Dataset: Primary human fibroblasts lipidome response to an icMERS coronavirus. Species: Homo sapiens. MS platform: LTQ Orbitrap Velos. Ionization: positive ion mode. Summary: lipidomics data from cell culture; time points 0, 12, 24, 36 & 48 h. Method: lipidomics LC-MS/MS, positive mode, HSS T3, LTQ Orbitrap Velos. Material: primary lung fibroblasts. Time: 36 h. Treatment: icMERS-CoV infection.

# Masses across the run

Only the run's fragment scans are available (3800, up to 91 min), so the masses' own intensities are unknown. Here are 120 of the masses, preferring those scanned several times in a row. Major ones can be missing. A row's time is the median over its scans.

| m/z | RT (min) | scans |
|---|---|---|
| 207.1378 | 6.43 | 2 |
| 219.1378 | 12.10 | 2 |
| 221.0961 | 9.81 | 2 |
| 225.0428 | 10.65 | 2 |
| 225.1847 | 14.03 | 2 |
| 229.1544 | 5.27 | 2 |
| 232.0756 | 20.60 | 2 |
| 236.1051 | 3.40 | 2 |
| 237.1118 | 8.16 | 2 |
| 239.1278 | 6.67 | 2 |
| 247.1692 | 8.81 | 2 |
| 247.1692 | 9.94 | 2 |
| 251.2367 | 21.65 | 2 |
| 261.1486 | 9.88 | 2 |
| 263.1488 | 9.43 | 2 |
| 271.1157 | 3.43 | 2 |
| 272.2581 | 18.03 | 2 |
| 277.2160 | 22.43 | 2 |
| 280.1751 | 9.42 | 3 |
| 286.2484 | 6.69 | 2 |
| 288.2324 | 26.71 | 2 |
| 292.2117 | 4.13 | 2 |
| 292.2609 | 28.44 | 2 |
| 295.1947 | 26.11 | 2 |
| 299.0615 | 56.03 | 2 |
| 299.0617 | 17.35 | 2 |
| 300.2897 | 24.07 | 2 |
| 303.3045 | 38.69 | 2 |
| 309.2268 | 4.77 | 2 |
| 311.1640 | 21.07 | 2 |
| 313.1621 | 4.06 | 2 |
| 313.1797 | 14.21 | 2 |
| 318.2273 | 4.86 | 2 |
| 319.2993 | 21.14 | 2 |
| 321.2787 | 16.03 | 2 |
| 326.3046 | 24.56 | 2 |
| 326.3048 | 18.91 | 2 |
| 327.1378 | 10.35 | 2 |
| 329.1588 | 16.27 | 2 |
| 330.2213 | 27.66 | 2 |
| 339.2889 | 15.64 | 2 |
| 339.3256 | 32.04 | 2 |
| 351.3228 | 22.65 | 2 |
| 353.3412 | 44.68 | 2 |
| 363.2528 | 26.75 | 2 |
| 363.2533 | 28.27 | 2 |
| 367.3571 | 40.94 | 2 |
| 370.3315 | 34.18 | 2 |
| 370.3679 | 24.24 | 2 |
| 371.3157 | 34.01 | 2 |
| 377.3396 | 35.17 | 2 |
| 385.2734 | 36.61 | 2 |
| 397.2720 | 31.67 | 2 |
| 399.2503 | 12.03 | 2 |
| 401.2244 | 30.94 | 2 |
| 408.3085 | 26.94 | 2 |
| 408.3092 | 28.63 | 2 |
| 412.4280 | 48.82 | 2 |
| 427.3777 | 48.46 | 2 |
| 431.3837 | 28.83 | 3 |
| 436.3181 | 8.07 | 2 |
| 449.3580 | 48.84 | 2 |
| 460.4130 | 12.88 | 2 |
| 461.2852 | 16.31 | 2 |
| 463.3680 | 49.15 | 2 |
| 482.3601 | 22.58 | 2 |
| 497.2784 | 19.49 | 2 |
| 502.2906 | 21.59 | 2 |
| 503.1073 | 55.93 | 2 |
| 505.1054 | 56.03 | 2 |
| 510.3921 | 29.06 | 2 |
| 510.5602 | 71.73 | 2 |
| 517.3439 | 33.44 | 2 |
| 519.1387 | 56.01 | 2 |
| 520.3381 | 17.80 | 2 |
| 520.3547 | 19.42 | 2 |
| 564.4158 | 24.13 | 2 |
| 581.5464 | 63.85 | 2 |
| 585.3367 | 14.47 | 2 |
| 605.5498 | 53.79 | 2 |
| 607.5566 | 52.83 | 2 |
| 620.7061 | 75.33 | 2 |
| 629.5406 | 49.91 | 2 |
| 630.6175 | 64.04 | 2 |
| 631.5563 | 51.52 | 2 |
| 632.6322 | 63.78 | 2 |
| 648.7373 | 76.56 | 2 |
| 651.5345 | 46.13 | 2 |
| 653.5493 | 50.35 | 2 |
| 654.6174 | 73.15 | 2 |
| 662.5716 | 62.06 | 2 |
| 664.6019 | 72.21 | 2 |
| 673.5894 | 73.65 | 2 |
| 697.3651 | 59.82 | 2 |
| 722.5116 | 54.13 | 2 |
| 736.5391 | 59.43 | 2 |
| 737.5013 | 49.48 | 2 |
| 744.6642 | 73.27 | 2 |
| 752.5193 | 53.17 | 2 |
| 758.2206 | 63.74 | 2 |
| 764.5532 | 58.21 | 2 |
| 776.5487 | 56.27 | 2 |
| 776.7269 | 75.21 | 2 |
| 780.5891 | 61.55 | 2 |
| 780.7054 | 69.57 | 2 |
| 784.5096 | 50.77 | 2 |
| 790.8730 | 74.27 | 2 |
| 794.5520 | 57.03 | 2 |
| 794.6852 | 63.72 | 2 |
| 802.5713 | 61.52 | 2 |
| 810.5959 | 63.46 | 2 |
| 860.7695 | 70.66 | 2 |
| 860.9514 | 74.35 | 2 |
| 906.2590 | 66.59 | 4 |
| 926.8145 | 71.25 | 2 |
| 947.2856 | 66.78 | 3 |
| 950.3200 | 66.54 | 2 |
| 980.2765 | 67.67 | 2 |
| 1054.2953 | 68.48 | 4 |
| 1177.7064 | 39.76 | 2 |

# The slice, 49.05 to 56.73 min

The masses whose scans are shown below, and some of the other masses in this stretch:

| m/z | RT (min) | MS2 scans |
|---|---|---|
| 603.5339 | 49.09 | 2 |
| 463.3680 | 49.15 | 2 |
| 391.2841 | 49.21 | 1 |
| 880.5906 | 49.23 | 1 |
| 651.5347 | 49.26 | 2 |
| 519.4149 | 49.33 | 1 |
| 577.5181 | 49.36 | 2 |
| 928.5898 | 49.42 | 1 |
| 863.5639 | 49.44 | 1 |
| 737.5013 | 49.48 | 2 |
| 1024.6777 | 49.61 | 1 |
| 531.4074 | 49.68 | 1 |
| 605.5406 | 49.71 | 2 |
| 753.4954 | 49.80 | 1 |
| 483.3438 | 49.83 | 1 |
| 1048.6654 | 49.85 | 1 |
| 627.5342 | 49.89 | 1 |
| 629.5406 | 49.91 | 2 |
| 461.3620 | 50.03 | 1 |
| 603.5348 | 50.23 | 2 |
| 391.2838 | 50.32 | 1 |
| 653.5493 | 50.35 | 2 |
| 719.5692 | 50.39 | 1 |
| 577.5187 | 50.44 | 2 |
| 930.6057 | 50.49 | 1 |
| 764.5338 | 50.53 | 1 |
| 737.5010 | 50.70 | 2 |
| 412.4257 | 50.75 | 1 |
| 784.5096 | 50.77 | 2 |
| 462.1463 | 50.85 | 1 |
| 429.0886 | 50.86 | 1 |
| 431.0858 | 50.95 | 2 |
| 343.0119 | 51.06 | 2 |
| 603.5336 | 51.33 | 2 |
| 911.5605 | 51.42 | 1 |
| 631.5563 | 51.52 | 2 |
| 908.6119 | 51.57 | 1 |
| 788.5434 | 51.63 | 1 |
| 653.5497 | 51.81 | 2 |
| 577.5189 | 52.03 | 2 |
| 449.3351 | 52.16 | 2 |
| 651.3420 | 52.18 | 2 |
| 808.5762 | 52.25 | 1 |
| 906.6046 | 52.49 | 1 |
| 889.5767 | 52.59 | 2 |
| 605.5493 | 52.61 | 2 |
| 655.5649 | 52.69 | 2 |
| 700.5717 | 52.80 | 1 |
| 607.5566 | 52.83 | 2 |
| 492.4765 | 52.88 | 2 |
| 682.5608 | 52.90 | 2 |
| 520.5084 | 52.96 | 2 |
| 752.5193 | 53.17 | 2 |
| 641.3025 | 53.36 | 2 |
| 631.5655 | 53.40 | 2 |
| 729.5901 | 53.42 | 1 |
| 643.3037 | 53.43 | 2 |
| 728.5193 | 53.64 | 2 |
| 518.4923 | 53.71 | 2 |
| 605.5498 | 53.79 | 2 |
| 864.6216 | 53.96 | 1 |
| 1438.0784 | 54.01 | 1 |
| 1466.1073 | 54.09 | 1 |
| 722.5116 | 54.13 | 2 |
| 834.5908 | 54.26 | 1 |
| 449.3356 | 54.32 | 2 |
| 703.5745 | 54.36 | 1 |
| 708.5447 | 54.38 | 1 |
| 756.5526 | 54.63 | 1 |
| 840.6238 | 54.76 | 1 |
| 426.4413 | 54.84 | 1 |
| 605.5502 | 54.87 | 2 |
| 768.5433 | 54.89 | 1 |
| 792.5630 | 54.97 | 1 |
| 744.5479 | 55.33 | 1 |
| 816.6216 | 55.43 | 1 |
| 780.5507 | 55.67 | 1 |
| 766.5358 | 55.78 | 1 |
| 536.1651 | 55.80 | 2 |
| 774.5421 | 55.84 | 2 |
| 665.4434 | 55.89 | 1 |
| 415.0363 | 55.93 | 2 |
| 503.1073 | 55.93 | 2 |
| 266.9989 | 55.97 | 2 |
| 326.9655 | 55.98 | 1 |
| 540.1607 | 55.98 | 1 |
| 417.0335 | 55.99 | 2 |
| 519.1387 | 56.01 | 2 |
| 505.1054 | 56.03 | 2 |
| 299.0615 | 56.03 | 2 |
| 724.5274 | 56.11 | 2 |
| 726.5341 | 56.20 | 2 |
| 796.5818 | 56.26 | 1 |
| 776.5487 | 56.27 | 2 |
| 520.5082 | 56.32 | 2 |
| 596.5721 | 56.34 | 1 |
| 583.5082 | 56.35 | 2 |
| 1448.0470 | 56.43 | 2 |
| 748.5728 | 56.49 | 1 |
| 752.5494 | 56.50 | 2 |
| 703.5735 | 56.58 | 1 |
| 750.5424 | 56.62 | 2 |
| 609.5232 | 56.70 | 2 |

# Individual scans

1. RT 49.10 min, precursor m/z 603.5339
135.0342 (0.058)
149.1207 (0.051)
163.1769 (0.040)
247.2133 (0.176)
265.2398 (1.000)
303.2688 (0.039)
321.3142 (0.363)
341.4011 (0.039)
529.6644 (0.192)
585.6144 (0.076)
Tentative composition C39H71O4+.

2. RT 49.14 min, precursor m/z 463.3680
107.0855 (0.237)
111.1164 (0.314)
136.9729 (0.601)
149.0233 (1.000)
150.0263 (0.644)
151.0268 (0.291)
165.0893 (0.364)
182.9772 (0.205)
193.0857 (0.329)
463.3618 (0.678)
Low-mass fragments fit 111.1164 C8H15+, 107.0855 C8H11+.

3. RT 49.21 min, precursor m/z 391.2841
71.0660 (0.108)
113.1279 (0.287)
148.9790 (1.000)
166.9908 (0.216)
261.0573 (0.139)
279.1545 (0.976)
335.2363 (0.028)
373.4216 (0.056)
Tentative composition C24H39O4+. This scan alone may not settle the call. Some main peaks are unassigned, so the spectrum may be mixed.

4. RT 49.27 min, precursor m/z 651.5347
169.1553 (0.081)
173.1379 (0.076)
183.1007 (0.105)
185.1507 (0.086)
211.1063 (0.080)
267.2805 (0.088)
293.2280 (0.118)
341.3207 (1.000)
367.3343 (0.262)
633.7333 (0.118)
Tentative composition C43H71O4+. Estimated probability 0.59.
Peaks: m/z 367.3343 C27H43+ | m/z 341.3207 C25H41+ | m/z 183.1007 C10H15O3+

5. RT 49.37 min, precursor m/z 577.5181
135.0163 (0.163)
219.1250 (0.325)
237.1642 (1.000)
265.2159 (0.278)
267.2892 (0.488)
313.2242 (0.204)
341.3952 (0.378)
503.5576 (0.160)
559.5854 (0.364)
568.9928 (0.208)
Tentative composition C37H69O4+.

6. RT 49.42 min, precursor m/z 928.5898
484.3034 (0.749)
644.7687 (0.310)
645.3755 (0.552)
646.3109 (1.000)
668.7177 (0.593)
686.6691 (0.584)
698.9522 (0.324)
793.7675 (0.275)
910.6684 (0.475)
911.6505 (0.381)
Tentative composition C49H87NO13P+.

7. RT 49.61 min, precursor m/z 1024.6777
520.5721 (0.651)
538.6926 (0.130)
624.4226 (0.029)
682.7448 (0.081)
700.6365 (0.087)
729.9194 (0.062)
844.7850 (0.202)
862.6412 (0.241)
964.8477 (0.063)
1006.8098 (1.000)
Tentative composition C52H98NO18+. This scan alone may not settle the call. Some main peaks are unassigned, so the spectrum may be mixed.

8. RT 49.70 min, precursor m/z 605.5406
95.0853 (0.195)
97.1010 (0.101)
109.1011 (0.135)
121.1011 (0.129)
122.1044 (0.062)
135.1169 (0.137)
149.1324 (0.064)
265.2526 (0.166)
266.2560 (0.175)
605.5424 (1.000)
Low-mass fragments fit 149.1324 C11H17+, 135.1169 C10H15+, 121.1011 C9H13+, 109.1011 C8H13+, 97.1010 C7H13+, 95.0853 C7H11+.

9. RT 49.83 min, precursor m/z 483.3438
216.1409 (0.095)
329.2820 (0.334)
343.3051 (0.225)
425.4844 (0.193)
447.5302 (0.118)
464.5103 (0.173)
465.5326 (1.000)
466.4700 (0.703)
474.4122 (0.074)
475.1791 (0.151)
Ion formula C29H48NaO4+; adduct and structure open. Another ion of the same compound would help confirm this.

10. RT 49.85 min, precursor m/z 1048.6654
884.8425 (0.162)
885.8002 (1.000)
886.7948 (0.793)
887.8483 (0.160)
Tentative composition C52H97NNaO18+. The selected precursor is its M+2 isotope peak.

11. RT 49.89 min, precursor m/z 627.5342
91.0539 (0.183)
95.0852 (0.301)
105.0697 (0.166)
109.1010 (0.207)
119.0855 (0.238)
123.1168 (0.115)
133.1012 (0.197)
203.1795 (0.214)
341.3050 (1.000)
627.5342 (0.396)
Tentative composition C41H71O4+.
Peaks: m/z 627.5342 C41H71O4+ precursor | m/z 341.3050 C21H41O3+ | m/z 203.1795 C15H23+ | m/z 133.1012 C10H13+ | m/z 123.1168 C9H15+ | m/z 119.0855 C9H11+ | m/z 109.1010 C8H13+ | m/z 105.0697 C8H9+ | m/z 95.0852 C7H11+ | m/z 91.0539 C7H7+

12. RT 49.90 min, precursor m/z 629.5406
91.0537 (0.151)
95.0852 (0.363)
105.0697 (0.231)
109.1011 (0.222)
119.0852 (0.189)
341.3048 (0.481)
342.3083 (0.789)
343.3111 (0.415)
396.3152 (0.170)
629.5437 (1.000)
Tentative composition C41H71O4+. Estimated probability 0.83. Likely class: Glycerolipids. The selected precursor is its M+2 isotope peak.

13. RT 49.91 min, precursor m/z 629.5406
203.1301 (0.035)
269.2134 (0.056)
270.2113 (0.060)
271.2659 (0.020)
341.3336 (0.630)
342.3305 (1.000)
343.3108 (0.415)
Tentative composition C41H71O4+. The selected precursor is its M+2 isotope peak.

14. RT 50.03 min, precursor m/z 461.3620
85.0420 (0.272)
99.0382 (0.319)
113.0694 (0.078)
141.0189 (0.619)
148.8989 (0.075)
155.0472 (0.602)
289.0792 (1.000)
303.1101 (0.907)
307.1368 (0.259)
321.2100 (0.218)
Ion formula C29H49O4+; adduct and structure open. This scan alone may not settle the call. Some main peaks are unassigned, so the spectrum may be mixed.

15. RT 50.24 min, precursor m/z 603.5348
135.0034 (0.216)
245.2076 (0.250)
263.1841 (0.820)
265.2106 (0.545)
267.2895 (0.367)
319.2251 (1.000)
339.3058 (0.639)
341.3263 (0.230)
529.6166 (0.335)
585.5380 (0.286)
Tentative composition C39H71O4+.

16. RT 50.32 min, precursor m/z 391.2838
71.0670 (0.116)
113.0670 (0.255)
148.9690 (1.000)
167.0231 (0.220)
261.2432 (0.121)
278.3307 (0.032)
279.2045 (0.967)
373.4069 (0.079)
C24H39O4+; most likely C24H38O4 as [M+H]+. No structure assigned. Some main peaks are unassigned, so the spectrum may be mixed.

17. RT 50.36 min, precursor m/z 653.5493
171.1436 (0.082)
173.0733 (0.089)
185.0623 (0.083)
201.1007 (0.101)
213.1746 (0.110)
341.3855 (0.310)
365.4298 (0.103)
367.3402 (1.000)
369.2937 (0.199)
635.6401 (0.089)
Ion formula C43H73O4+; adduct and structure open. This scan alone may not settle the call. Some main peaks are unassigned, so the spectrum may be mixed.

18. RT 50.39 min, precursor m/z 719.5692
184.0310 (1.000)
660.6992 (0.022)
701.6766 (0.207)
Candidate ion formulas, none certain: C39H80N2O7P+, score 0.14.

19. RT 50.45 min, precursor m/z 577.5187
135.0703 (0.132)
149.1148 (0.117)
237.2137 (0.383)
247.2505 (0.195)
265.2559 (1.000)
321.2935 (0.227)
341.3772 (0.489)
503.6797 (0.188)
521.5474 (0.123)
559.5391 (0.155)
Tentative composition C37H69O4+.

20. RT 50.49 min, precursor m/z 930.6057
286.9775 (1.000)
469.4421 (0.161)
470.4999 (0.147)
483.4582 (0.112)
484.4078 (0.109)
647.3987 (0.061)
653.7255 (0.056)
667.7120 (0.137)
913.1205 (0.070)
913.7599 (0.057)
Tentative composition C49H89NO13P+. This scan alone may not settle the call.

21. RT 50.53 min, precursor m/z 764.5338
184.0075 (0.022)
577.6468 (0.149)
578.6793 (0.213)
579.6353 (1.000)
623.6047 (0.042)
Tentative composition C40H77NO10P+. The selected precursor is its M+2 isotope peak.

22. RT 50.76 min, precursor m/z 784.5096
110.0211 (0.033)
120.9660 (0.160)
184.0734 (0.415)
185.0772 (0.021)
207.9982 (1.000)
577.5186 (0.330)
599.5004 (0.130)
Tentative composition C40H76NNaO10P+. Estimated probability 0.67. Likely class: Glycerophospholipids.
Peaks: m/z 599.5004 C37H68NaO4+ | m/z 577.5186 C37H69O4+ | m/z 207.9982 C3H8NNaO6P+

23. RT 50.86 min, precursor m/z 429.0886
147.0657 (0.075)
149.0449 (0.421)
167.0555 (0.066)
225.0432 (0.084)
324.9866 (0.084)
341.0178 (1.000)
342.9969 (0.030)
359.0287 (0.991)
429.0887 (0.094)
Likely siloxane background ion. Estimated probability 0.95.

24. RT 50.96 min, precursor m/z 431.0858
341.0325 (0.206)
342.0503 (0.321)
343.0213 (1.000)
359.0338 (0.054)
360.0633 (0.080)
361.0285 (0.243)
Unknown.

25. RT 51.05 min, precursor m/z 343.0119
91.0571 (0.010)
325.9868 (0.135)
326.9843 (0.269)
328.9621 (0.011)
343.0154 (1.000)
Likely inorganic or metal-containing ion. Estimated probability 0.80.

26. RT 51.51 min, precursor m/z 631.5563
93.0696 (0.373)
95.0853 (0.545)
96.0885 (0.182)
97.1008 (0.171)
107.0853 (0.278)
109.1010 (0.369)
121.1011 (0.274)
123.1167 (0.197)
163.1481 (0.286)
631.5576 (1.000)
Low-mass fragments fit 163.1481 C12H19+, 123.1167 C9H15+, 121.1011 C9H13+, 109.1010 C8H13+, 107.0853 C8H11+, 97.1008 C7H13+, 95.0853 C7H11+, 93.0696 C7H9+. Candidate ion formulas, none certain: C43H71N2O+, score 0.09.

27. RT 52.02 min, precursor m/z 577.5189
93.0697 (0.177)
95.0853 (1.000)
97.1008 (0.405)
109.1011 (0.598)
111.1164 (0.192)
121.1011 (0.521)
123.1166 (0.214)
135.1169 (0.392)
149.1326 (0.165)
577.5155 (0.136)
C37H69O4+; most likely C37H70O5 as [M+H-H2O]+. No structure assigned. Estimated probability 0.92. Likely class: Glycerolipids.
Peaks: m/z 577.5155 C37H69O4+ precursor | m/z 149.1326 C11H17+ | m/z 135.1169 C10H15+ | m/z 123.1166 C9H15+ | m/z 121.1011 C9H13+ | m/z 111.1164 C8H15+ | m/z 109.1011 C8H13+ | m/z 97.1008 C7H13+ | m/z 95.0853 C7H11+ | m/z 93.0697 C7H9+

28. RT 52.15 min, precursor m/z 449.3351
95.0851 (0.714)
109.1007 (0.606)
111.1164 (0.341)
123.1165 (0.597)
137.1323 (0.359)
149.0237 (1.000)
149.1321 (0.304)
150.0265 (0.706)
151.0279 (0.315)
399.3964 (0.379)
Low-mass fragments fit 149.1321 C11H17+, 137.1323 C10H17+, 123.1165 C9H15+, 111.1164 C8H15+, 109.1007 C8H13+, 95.0851 C7H11+.

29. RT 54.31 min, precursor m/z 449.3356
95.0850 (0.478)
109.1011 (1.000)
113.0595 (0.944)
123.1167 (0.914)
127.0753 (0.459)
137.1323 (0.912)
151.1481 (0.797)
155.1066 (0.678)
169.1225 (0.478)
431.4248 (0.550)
Low-mass fragments fit 169.1225 C10H17O2+, 155.1066 C9H15O2+, 151.1481 C11H19+, 137.1323 C10H17+, 127.0753 C7H11O2+, 123.1167 C9H15+, 113.0595 C6H9O2+, 109.1011 C8H13+, 95.0850 C7H11+. Candidate ion formulas, none certain: C26H45N2O4+, score 0.19.

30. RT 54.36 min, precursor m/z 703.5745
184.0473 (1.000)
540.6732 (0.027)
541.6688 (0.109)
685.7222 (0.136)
Tentative composition C39H80N2O6P+.

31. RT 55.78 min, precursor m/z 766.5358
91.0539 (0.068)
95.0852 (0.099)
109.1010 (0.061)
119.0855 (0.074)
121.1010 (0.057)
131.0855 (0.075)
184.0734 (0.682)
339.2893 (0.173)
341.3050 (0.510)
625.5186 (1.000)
Ion formula C43H77NO8P+; adduct and structure open. Estimated probability 1.00.
Peaks: m/z 625.5186 C41H69O4+ | m/z 341.3050 C21H41O3+ | m/z 339.2893 C21H39O3+ | m/z 184.0734 C5H15NO4P+ | m/z 131.0855 C10H11+ | m/z 121.1010 C9H13+ | m/z 119.0855 C9H11+ | m/z 109.1010 C8H13+ | m/z 95.0852 C7H11+ | m/z 91.0539 C7H7+

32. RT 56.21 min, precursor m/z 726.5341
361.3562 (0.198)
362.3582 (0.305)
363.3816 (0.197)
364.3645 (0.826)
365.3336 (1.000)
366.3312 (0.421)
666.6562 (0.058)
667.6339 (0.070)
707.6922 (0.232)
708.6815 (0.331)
Tentative composition C41H75NO7P+. The selected precursor is its M+2 isotope peak.

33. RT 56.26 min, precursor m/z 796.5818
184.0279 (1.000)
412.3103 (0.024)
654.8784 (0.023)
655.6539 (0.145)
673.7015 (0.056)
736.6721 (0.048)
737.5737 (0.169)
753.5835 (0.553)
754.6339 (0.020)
Tentative composition C45H83NO8P+.
Peaks: m/z 737.5737 C43H80NO6P+• | m/z 184.0279 C8H9O3P+•

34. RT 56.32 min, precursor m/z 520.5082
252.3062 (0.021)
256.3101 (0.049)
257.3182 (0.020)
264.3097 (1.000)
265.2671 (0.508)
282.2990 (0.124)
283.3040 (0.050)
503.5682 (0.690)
Ion formula C34H66NO2+; adduct and structure open. This scan alone may not settle the call. Some main peaks are unassigned, so the spectrum may be mixed.

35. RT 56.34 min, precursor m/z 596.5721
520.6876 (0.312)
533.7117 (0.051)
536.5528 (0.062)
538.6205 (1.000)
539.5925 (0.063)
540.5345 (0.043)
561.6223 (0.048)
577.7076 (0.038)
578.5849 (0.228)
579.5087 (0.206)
Likely inorganic or metal-containing ion. Estimated probability 0.65.

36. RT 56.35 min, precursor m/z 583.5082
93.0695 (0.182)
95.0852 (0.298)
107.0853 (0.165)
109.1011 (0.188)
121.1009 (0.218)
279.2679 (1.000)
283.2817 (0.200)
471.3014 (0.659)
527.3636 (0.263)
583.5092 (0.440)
Low-mass fragments fit 121.1009 C9H13+, 109.1011 C8H13+, 107.0853 C8H11+, 95.0852 C7H11+, 93.0695 C7H9+.

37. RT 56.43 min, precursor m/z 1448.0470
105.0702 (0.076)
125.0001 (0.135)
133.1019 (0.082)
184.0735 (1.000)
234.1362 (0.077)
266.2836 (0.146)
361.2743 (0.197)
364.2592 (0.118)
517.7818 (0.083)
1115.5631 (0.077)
Likely the lipid PE O-36:5 (C41H74NO7P, [2M+H]+). Another ion of the same compound would help confirm this. Estimated probability 0.88.
Peaks: m/z 364.2592 C22H36O4+• | m/z 361.2743 C23H37O3+ | m/z 266.2836 C18H36N+ | m/z 184.0735 C5H15NO4P+ | m/z 133.1019 C10H13+ | m/z 125.0001 C2H6O4P+ | m/z 105.0702 C8H9+

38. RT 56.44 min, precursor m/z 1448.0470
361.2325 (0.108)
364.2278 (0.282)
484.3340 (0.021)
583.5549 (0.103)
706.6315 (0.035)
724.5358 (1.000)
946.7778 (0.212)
Tentative composition C82H149N2O14P2+. Another ion of the same compound would help confirm this. Some main peaks are unassigned, so the spectrum may be mixed.

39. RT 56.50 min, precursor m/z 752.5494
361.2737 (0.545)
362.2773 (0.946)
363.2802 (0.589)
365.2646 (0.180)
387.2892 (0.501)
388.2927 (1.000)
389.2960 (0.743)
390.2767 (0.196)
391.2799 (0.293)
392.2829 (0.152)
No annotation.

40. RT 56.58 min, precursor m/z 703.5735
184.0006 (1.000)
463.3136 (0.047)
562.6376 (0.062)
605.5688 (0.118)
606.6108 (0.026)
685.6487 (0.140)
Tentative composition C39H80N2O6P+. This scan alone may not settle the call. Estimated probability 0.77.
Peaks: m/z 184.0006 C3H7NO6P+

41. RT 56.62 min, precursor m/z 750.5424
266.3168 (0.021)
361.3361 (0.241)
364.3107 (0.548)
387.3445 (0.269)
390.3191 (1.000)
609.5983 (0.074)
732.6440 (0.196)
Ion formula C43H77NO7P+; adduct and structure open. This scan alone may not settle the call.

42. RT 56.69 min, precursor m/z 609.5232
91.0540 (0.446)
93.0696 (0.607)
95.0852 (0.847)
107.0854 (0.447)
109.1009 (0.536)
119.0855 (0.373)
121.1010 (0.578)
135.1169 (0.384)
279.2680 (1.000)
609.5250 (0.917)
Tentative composition C41H69O3+. Another ion of the same compound would help confirm this. Estimated probability 0.60.
Peaks: m/z 609.5250 C41H69O3+ precursor | m/z 279.2680 C19H35O+ | m/z 135.1169 C10H15+ | m/z 121.1010 C9H13+ | m/z 119.0855 C9H11+ | m/z 109.1009 C8H13+ | m/z 107.0854 C8H11+ | m/z 95.0852 C7H11+ | m/z 93.0696 C7H9+ | m/z 91.0540 C7H7+

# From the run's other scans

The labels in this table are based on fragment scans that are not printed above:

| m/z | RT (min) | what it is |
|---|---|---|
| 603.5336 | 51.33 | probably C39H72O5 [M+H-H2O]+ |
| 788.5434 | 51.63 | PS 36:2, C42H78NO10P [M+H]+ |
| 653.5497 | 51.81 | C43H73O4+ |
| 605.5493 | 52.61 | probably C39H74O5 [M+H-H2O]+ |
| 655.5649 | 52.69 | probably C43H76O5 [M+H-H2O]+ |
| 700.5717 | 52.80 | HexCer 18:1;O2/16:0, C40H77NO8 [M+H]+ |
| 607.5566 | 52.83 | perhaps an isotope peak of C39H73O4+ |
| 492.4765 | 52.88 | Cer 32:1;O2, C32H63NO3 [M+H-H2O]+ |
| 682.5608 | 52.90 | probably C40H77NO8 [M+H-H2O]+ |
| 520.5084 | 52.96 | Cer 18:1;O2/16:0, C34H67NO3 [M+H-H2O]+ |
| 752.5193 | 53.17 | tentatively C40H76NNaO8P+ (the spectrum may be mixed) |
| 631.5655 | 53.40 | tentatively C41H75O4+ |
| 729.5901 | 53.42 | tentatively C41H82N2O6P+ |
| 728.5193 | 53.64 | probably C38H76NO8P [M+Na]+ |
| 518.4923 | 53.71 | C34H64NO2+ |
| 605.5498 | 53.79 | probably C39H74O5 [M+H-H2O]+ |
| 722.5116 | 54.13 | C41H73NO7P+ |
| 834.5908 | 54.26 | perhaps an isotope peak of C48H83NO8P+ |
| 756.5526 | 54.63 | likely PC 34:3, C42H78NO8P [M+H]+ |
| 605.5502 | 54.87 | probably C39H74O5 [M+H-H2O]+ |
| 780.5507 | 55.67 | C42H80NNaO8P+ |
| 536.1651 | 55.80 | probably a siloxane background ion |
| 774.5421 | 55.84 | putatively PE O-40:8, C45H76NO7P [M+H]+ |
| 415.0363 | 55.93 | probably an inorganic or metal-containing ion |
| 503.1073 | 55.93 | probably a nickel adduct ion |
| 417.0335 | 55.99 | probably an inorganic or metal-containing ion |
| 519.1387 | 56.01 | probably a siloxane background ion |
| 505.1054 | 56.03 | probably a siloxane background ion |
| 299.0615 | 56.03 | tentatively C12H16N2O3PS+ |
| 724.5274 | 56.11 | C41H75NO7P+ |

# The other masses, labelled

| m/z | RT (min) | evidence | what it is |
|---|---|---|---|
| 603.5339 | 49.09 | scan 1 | tentatively C39H71O4+ |
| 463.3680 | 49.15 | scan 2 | unknown |
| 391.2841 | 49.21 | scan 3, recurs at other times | tentatively C24H39O4+ (the spectrum may be mixed) (perhaps background, or a peak's tail) |
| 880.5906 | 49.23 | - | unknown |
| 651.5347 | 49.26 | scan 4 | tentatively C43H71O4+ |
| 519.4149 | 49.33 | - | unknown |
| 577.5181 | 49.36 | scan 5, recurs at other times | tentatively C37H69O4+ (perhaps background, or a peak's tail) |
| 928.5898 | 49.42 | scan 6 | tentatively C49H87NO13P+ |
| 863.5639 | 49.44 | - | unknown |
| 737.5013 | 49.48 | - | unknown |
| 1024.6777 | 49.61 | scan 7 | tentatively C52H98NO18+ (the spectrum may be mixed) |
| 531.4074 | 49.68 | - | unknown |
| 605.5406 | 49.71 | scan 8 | unknown |
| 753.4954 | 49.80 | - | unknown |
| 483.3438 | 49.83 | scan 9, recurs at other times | probably C29H48NaO4+ (perhaps background, or a peak's tail) |
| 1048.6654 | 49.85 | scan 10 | perhaps an isotope peak of C52H97NNaO18+ |
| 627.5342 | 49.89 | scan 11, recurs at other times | tentatively C41H71O4+ (perhaps background, or a peak's tail) |
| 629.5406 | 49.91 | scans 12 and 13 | perhaps an isotope peak of C41H71O4+ |
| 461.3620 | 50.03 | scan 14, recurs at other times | probably C29H49O4+ (the spectrum may be mixed) (perhaps background, or a peak's tail) |
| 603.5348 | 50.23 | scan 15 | tentatively C39H71O4+ |
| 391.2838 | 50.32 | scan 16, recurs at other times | probably C24H38O4 [M+H]+ (the spectrum may be mixed) (perhaps background, or a peak's tail) |
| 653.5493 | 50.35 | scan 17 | probably C43H73O4+ (the spectrum may be mixed) |
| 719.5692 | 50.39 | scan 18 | unknown |
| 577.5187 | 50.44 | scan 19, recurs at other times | tentatively C37H69O4+ (perhaps background, or a peak's tail) |
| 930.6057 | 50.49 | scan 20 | tentatively C49H89NO13P+ |
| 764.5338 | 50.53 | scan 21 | perhaps an isotope peak of C40H77NO10P+ |
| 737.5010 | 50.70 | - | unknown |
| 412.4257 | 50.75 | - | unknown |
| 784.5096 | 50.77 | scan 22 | tentatively C40H76NNaO10P+ |
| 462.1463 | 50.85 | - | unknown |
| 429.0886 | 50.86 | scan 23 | probably a siloxane background ion |
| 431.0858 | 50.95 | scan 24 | unknown |
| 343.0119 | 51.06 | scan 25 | probably an inorganic or metal-containing ion |
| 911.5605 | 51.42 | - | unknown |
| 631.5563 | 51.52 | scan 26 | unknown |
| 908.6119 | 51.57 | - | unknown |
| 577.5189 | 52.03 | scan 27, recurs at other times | probably C37H70O5 [M+H-H2O]+ (perhaps background, or a peak's tail) |
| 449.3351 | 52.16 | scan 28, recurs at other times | unknown (perhaps background, or a peak's tail) |
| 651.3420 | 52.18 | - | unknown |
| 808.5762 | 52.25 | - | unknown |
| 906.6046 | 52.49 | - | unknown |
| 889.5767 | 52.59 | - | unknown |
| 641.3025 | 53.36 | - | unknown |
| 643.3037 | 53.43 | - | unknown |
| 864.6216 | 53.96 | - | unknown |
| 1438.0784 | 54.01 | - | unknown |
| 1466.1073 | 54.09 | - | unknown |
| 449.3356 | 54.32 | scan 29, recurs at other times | unknown (perhaps background, or a peak's tail) |
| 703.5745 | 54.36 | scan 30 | tentatively C39H80N2O6P+ |
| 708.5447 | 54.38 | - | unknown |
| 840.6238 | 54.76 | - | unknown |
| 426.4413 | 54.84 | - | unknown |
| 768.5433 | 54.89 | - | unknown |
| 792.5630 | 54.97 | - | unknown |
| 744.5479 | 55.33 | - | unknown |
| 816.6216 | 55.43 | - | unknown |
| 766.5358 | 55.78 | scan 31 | C43H77NO8P+ |
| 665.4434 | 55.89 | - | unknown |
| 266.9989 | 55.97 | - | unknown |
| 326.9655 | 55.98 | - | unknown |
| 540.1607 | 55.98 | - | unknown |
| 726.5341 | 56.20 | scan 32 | perhaps an isotope peak of C41H75NO7P+ |
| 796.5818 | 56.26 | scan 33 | tentatively C45H83NO8P+ |
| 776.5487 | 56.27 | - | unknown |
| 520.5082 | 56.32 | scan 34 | probably C34H66NO2+ (the spectrum may be mixed) |
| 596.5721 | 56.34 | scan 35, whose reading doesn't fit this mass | unknown |
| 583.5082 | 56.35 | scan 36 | unknown |
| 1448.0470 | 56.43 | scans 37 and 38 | likely PE O-36:5, C41H74NO7P [2M+H]+ |
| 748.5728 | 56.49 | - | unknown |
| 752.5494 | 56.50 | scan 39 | unknown |
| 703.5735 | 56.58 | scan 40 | tentatively C39H80N2O6P+ |
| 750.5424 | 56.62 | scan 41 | probably C43H77NO7P+ |
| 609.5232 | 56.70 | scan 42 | tentatively C41H69O3+ |